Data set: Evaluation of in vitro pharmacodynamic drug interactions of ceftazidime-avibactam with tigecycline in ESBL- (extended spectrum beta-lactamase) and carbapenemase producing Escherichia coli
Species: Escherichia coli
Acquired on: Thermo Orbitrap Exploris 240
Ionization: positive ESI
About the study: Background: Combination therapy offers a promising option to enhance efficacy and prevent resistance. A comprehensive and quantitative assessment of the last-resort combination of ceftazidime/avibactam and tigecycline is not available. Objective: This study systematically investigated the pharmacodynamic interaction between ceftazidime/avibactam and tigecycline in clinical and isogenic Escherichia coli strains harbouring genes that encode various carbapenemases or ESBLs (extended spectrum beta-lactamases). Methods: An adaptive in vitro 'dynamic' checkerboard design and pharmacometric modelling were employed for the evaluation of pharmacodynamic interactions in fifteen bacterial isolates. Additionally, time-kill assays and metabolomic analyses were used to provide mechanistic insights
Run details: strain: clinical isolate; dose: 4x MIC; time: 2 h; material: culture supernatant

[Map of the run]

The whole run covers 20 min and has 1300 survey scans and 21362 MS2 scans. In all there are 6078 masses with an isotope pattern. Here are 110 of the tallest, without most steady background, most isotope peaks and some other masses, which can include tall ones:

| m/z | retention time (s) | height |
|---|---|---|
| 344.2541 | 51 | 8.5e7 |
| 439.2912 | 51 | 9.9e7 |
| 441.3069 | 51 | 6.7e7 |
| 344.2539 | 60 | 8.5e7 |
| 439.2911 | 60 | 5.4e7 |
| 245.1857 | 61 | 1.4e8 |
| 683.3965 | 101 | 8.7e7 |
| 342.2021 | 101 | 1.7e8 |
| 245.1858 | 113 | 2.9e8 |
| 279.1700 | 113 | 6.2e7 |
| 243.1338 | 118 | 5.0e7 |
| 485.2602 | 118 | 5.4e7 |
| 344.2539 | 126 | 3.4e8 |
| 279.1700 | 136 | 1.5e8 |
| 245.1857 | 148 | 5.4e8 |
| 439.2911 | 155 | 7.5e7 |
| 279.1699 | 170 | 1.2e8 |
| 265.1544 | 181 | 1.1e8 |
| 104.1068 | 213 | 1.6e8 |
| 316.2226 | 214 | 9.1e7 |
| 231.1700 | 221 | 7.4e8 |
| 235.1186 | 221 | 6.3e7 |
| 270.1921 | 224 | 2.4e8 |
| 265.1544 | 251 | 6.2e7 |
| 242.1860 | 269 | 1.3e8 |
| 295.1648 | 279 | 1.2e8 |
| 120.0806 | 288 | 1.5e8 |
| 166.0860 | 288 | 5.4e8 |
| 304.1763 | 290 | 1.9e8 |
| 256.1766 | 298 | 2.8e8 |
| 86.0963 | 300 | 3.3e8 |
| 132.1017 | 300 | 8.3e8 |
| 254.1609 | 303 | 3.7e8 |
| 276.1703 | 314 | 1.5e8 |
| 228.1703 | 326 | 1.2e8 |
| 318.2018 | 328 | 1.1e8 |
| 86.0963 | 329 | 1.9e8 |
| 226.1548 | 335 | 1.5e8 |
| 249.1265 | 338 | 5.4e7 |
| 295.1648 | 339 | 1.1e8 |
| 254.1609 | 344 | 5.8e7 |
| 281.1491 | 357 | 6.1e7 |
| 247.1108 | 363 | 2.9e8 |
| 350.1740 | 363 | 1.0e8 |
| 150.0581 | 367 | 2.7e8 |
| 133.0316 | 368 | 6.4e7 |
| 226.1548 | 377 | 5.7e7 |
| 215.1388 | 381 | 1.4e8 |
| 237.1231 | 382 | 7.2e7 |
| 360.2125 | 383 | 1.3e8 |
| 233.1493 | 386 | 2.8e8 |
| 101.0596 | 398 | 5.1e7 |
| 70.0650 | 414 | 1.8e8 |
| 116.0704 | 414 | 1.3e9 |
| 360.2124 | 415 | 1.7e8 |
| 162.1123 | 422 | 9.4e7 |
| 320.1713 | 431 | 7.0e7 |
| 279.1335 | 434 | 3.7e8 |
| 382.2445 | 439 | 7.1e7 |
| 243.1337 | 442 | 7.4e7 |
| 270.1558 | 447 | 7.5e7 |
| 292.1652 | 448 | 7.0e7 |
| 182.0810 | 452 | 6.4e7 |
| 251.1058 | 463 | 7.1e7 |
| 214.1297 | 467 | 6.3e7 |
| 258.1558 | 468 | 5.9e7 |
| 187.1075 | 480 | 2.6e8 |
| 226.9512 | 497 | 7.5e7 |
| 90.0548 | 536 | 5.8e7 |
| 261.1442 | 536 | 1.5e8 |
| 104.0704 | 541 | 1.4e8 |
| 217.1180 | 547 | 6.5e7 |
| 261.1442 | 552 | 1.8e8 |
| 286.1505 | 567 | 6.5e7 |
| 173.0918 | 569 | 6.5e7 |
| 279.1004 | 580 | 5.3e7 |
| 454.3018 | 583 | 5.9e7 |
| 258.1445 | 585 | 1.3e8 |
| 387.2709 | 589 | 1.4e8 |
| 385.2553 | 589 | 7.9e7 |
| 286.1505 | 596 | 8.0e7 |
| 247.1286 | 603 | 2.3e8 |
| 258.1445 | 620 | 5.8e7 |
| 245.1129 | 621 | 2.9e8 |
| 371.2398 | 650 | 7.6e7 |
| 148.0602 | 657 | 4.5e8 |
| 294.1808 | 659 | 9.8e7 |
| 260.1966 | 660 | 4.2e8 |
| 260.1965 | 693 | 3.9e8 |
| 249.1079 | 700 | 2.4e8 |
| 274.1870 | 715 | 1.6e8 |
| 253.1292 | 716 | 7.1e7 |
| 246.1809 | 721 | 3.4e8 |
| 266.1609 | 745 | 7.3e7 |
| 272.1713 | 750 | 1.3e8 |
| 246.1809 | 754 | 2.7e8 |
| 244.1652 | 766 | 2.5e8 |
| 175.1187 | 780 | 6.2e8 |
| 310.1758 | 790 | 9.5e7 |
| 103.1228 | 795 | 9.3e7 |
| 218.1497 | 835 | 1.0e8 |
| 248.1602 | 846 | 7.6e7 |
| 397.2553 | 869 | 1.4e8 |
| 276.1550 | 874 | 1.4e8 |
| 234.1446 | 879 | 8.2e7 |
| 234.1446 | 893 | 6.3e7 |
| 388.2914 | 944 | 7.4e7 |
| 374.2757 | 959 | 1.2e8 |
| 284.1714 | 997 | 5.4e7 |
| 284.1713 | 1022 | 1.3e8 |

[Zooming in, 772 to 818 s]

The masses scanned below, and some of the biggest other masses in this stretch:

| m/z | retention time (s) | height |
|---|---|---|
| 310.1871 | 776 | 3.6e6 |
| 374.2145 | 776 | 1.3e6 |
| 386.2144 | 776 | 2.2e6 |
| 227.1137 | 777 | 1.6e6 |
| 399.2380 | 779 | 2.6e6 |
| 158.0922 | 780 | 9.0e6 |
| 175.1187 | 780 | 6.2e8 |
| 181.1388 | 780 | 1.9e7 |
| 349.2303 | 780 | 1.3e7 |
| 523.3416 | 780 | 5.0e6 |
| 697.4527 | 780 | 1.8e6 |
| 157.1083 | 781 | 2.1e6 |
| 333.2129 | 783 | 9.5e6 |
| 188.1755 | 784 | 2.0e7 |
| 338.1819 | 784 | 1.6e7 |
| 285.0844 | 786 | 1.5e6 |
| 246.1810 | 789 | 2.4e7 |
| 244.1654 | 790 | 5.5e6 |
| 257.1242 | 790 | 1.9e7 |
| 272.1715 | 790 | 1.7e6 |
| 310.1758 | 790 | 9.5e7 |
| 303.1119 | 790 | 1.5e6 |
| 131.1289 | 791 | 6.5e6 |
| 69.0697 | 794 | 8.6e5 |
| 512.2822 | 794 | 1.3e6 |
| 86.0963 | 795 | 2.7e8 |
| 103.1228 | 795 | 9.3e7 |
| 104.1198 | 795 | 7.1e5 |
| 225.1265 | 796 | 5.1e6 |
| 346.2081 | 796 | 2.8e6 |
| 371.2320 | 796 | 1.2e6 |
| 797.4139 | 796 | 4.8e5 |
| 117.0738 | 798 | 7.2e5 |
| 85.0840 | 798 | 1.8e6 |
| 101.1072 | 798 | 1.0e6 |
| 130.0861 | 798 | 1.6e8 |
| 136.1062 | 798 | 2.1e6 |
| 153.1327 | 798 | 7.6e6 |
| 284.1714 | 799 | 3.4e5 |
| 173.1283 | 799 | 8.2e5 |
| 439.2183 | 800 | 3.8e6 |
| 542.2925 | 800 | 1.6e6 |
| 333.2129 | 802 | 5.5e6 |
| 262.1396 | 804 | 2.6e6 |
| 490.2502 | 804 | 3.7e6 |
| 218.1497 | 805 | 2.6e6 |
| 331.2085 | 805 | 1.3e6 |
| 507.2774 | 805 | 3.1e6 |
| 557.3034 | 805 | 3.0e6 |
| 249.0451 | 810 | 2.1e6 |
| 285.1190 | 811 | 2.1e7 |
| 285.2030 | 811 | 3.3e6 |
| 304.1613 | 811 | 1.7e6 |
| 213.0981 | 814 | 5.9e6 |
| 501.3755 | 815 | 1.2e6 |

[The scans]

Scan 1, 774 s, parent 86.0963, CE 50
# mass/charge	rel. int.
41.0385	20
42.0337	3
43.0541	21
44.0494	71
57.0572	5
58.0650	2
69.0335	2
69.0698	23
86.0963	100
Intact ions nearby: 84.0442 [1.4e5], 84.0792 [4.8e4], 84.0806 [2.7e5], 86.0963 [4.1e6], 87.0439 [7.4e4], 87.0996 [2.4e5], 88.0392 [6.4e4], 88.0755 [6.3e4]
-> Ion formula C5H12N+; adduct and structure open. May be an in-source fragment. Confidence 1.00.
Peaks: 41.0385 C3H5+; 42.0337 C2H4N+; 43.0541 C3H7+; 44.0494 C2H6N+; 69.0698 C5H9+; 86.0963 C5H12N+ precursor

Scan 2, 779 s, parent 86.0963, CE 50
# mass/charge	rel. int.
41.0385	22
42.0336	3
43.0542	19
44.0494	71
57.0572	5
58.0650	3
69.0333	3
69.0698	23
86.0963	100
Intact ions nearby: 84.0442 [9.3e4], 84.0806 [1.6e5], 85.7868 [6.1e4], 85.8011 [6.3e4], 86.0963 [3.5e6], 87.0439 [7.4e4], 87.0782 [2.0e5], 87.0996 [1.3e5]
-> Ion formula C5H12N+; adduct and structure open. May be an in-source fragment. Confidence 1.00.
Peaks: 41.0385 C3H5+; 42.0336 C2H4N+; 43.0542 C3H7+; 44.0494 C2H6N+; 69.0698 C5H9+; 86.0963 C5H12N+ precursor

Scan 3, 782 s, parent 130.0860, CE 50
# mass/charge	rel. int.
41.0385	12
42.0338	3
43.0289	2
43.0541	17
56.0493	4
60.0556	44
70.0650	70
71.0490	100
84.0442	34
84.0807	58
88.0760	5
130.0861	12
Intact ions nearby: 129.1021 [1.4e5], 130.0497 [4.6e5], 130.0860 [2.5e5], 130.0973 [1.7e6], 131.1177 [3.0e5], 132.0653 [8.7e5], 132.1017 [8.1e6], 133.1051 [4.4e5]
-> Ion formula C6H12NO2+; adduct and structure open. May be an in-source fragment. Confidence 1.00.
Peaks: 41.0385 C3H5+; 43.0541 C3H7+; 56.0493 C3H6N+; 70.0650 C4H8N+; 71.0490 C4H7O+; 84.0442 C4H6NO+; 84.0807 C5H10N+; 88.0760 C4H10NO+; 130.0861 C6H12NO2+ precursor

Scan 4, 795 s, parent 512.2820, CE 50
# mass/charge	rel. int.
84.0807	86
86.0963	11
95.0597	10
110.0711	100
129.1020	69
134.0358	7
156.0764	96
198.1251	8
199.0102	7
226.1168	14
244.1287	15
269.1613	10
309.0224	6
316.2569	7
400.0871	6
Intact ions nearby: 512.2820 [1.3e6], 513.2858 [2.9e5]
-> C22H38N7O7+; most likely C22H37N7O7 as [M+H]+. No structure assigned. Confidence 0.99. Class: Polypeptides.
Peaks: 84.0807 C5H10N+; 86.0963 C5H12N+; 95.0597 C5H7N2+; 110.0711 C5H8N3+; 129.1020 C6H13N2O+; 156.0764 C6H10N3O2+; 199.0102 C5H3N4O5+; 226.1168 C8H14N6O2+•; 244.1287 C10H18N3O4+; 269.1613 C12H21N4O3+

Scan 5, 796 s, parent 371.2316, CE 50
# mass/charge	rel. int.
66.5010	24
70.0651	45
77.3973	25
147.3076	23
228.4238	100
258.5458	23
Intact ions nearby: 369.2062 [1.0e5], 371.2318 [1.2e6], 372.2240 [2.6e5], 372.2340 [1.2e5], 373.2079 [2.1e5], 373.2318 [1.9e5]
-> Tentative composition C22H31N2O3+. This scan alone may not settle the call. Much of the strong signal is not assigned to this ion.

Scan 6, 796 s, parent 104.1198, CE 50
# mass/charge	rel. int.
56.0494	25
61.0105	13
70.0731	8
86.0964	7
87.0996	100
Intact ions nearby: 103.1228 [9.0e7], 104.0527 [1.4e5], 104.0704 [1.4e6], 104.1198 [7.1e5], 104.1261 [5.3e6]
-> No annotation. The spectrum may be mixed.

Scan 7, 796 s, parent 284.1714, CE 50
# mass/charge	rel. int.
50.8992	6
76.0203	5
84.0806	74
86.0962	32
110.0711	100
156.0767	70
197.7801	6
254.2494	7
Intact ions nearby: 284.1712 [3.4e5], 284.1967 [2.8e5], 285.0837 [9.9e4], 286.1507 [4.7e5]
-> Likely lysylhistidine, NCCCCC(N)C(=O)NC(Cc1cnc[nH]1)C(=O)O or a close isomer (C12H21N5O3, [M+H]+). Confidence 0.70. Class: Carboxylic acids and derivatives.
Peaks: 84.0806 C5H10N+; 86.0962 C5H12N+; 110.0711 C5H8N3+; 156.0767 C6H10N3O2+

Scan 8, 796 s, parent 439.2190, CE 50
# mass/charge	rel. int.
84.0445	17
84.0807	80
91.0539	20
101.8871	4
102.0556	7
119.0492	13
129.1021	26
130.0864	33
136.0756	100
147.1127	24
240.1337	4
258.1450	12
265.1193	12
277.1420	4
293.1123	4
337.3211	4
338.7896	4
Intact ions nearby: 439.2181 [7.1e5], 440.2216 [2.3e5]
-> Likely Tyr-Glu-Lys, NCCCCC(NC(=O)C(CCC(=O)O)NC(=O)C(N)Cc1ccc(O)cc1)C(=O)O or a close isomer (C20H30N4O7, [M+H]+). Confidence 0.71. Class: Polypeptides.
Peaks: 84.0445 C4H6NO+; 84.0807 C5H10N+; 91.0539 C7H7+; 102.0556 C4H8NO2+; 119.0492 C8H7O+; 129.1021 C6H13N2O+; 130.0864 C6H12NO2+; 136.0756 C8H10NO+; 147.1127 C6H15N2O2+; 240.1337 C11H18N3O3+; 258.1450 C11H20N3O4+

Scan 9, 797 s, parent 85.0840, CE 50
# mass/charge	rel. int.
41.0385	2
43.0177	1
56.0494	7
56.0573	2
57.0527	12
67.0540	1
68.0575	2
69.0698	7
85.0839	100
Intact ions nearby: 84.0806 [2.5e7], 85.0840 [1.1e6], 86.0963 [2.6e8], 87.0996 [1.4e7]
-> Ion formula C5H10N+; adduct and structure open. The selected precursor is its M+1 isotope peak.

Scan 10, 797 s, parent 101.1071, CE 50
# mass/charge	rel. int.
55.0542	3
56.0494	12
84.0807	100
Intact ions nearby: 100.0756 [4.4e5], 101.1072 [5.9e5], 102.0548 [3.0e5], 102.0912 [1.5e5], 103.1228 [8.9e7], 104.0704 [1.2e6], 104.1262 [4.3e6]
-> C5H13N2+; most likely C5H12N2 as [M+H]+. No structure assigned. Confidence 0.99.
Peaks: 56.0494 C3H6N+; 84.0807 C5H10N+
Structure candidates for C5H12N2 [M+H]+, most likely first: piperidin-3-amine, NC1CCCNC1 0.17; piperidin-4-amine, NC1CCNCC1 0.12; NCC1CCCN1 0.11; other 0.60

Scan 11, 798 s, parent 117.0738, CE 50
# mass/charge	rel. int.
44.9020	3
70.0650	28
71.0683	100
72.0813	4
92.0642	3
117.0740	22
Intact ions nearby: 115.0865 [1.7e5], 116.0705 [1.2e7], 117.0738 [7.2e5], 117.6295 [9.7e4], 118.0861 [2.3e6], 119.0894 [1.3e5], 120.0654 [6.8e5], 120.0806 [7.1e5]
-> Ion formula C5H10NO2+; adduct and structure open. The selected precursor is its M+1 isotope peak.

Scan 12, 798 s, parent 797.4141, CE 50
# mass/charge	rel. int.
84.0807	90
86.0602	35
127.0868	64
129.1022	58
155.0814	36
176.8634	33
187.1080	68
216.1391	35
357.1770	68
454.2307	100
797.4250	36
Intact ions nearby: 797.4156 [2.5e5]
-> Tentative composition C32H58N10NaO12+. This ion alone may not settle the call. Confidence 0.66.
Peaks: 84.0807 C5H10N+; 86.0602 C4H8NO+; 127.0868 C6H11N2O+; 129.1022 C6H13N2O+; 155.0814 C7H11N2O2+; 187.1080 C8H15N2O3+; 216.1391 C14H18NO+

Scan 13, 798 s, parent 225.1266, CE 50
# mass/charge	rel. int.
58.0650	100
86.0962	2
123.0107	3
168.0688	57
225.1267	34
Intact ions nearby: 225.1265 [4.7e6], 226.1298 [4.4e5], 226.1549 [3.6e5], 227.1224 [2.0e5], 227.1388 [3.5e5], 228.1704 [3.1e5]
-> Ion formula C8H21N2O3S+; adduct and structure open. Confidence 1.00. Class: Organic sulfonic acids and derivatives.
Peaks: 58.0650 C3H8N+; 168.0688 C5H14NO3S+; 225.1267 C8H21N2O3S+ precursor

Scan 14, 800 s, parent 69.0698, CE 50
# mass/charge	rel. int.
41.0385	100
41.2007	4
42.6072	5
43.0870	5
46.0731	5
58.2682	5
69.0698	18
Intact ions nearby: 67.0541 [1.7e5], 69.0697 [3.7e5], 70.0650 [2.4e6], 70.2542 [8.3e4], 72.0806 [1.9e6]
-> Ion formula C5H9+; adduct and structure open. This scan alone may not settle the call. Confidence 0.93.
Peaks: 41.0385 C3H5+; 69.0698 C5H9+ precursor

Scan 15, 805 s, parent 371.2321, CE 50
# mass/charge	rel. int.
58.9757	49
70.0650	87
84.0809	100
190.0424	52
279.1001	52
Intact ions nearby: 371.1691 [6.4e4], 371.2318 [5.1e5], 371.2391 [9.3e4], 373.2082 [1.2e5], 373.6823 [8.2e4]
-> Tentative composition C22H31N2O3+. This scan alone may not settle the call. Confidence 0.70.
Peaks: 70.0650 C4H8N+; 84.0809 C5H10N+

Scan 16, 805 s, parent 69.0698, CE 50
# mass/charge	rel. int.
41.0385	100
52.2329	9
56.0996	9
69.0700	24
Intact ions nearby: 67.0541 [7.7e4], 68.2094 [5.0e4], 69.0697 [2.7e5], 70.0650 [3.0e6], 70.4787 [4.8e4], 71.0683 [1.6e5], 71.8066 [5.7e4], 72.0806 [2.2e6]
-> Ion formula C5H9+; adduct and structure open. This scan alone may not settle the call. Confidence 0.93.
Peaks: 41.0385 C3H5+; 69.0700 C5H9+ precursor

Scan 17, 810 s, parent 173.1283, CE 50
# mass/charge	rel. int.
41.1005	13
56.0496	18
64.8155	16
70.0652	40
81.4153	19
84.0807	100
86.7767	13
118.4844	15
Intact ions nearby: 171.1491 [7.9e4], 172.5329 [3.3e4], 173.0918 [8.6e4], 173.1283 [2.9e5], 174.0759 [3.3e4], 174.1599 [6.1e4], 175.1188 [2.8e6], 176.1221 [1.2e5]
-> C8H17N2O2+; most likely C8H16N2O2 as [M+H]+. No structure assigned. Confidence 0.88.
Peaks: 56.0496 C3H6N+; 70.0652 C4H8N+; 84.0807 C5H10N+

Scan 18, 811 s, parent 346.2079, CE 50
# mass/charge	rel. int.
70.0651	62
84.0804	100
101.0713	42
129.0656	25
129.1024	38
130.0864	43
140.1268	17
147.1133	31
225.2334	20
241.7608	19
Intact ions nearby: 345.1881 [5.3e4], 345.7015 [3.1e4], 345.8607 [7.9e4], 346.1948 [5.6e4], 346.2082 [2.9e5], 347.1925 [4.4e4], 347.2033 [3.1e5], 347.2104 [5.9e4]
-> C14H28N5O5+; most likely C14H27N5O5 as [M+H]+. No structure assigned. Confidence 0.95. Class: Polypeptides.
Peaks: 70.0651 C4H8N+; 84.0804 C5H10N+; 101.0713 C4H9N2O+; 129.0656 C5H9N2O2+; 129.1024 C6H13N2O+; 130.0864 C6H12NO2+; 147.1133 C6H15N2O2+
Structure candidates for C14H27N5O5 [M+H]+, most likely first: CC(N)C(=O)NCC(=O)NC(C)C(=O)NC(CCCCN)C(=O)O (in silico) 0.18; other 0.82

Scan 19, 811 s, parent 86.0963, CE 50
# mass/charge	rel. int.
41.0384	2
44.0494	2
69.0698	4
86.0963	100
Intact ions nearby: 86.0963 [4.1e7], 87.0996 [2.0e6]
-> Ion formula C5H12N+; adduct and structure open. May be an in-source fragment. Confidence 1.00.
Peaks: 41.0384 C3H5+; 44.0494 C2H6N+; 69.0698 C5H9+; 86.0963 C5H12N+ precursor

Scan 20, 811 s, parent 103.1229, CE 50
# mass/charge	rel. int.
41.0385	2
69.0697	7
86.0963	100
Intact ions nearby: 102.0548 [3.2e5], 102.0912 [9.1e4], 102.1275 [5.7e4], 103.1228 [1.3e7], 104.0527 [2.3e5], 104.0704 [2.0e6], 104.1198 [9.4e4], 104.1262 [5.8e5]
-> Cadaverine, NCCCCCN; C5H14N2, [M+H]+. No standard was run. Confidence 0.91. Class: Organonitrogen compounds.
Peaks: 86.0963 C5H12N+
Structure candidates for C5H14N2 [M+H]+, most likely first: Cadaverine, NCCCCCN 0.91; other 0.09

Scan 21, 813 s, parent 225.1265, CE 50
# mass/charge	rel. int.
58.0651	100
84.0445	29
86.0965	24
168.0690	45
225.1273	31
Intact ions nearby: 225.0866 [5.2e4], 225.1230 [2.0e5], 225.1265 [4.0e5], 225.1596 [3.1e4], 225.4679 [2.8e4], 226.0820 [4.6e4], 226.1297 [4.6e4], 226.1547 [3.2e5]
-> Ion formula C8H21N2O3S+; adduct and structure open. Confidence 1.00. Class: Organic sulfonic acids and derivatives.
Peaks: 58.0651 C3H8N+; 84.0445 C4H6NO+; 86.0965 C5H12N+; 168.0690 C5H14NO3S+; 225.1273 C8H21N2O3S+ precursor

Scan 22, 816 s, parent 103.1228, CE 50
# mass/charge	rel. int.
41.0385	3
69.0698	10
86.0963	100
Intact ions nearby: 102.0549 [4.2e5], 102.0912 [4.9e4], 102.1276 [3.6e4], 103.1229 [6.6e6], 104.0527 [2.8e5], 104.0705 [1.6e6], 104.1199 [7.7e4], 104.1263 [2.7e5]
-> Cadaverine, NCCCCCN; C5H14N2, [M+H]+. No standard was run. Confidence 0.91. Class: Organonitrogen compounds.
Peaks: 86.0963 C5H12N+
Structure candidates for C5H14N2 [M+H]+, most likely first: Cadaverine, NCCCCCN 0.91; other 0.09

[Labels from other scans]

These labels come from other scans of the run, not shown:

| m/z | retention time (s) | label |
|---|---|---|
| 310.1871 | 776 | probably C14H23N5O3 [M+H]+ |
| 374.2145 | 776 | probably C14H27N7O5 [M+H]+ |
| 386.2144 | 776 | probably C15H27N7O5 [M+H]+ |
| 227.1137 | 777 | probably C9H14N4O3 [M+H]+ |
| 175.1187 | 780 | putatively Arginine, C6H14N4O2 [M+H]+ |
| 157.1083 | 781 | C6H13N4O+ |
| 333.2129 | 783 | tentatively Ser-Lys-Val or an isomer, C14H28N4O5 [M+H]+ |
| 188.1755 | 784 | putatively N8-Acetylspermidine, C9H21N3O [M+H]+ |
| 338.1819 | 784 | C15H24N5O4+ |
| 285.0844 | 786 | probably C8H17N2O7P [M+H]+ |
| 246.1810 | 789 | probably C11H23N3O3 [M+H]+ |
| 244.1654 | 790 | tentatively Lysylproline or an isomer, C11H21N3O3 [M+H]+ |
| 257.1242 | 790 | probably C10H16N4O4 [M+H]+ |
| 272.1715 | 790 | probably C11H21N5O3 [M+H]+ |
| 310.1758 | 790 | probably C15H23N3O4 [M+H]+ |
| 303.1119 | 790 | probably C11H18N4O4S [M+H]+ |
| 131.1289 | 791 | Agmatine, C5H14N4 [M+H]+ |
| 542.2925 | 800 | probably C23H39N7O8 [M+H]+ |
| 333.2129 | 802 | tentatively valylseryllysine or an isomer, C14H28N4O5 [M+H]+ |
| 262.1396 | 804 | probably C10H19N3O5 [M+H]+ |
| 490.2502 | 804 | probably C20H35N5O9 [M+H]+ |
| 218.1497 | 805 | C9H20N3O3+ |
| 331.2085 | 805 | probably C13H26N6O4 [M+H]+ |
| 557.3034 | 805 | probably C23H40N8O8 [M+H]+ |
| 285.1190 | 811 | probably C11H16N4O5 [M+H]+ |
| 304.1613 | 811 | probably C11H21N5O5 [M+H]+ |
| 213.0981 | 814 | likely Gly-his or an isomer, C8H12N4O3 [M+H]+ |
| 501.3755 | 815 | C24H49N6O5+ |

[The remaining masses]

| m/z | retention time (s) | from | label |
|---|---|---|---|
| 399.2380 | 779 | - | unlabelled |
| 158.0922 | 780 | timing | probably [M+H-NH3]+ of the molecule that gives 175.1187 (putatively Arginine) |
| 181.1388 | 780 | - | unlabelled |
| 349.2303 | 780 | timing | probably [2M+H]+ of the molecule that gives 175.1187 (putatively Arginine) |
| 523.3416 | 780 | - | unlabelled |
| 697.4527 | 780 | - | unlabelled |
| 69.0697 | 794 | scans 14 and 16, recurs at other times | probably C5H9+ (perhaps background, or a peak's tail) |
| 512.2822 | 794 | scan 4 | probably C22H37N7O7 [M+H]+ |
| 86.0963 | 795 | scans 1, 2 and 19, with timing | probably [M+H-NH3]+ of the molecule that gives 103.1228 (Cadaverine) |
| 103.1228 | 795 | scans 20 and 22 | Cadaverine, C5H14N2 [M+H]+ |
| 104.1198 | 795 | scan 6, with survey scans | probably an isotope peak of 103.1228 |
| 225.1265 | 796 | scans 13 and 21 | C8H21N2O3S+ |
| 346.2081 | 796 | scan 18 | probably C14H27N5O5 [M+H]+ |
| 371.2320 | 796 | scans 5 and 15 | tentatively C22H31N2O3+ (the spectrum may be mixed) |
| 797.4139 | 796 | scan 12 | tentatively C32H58N10NaO12+ |
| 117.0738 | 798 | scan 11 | perhaps an isotope peak of C5H10NO2+ |
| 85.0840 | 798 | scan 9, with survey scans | probably an isotope peak of 84.0806 |
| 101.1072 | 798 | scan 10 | probably C5H12N2 [M+H]+ |
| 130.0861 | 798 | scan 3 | C6H12NO2+ |
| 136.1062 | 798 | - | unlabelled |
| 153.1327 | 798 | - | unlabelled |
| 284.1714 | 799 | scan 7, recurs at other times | likely lysylhistidine or an isomer, C12H21N5O3 [M+H]+ (perhaps background, or a peak's tail) |
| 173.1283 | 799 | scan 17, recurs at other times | probably C8H16N2O2 [M+H]+ (perhaps background, or a peak's tail) |
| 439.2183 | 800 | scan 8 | likely Tyr-Glu-Lys or an isomer, C20H30N4O7 [M+H]+ |
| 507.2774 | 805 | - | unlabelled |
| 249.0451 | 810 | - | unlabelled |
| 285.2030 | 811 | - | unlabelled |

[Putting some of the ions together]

- At 780 s, 3 masses probably come from one molecule, putatively Arginine (C6H14N4O2): 175.1187 [M+H]+, 349.2303 [2M+H]+ and 158.0922 [M+H-NH3]+.
- At 795 s, 2 masses probably come from one molecule, Cadaverine (C5H14N2): 103.1228 [M+H]+ and 86.0963 [M+H-NH3]+.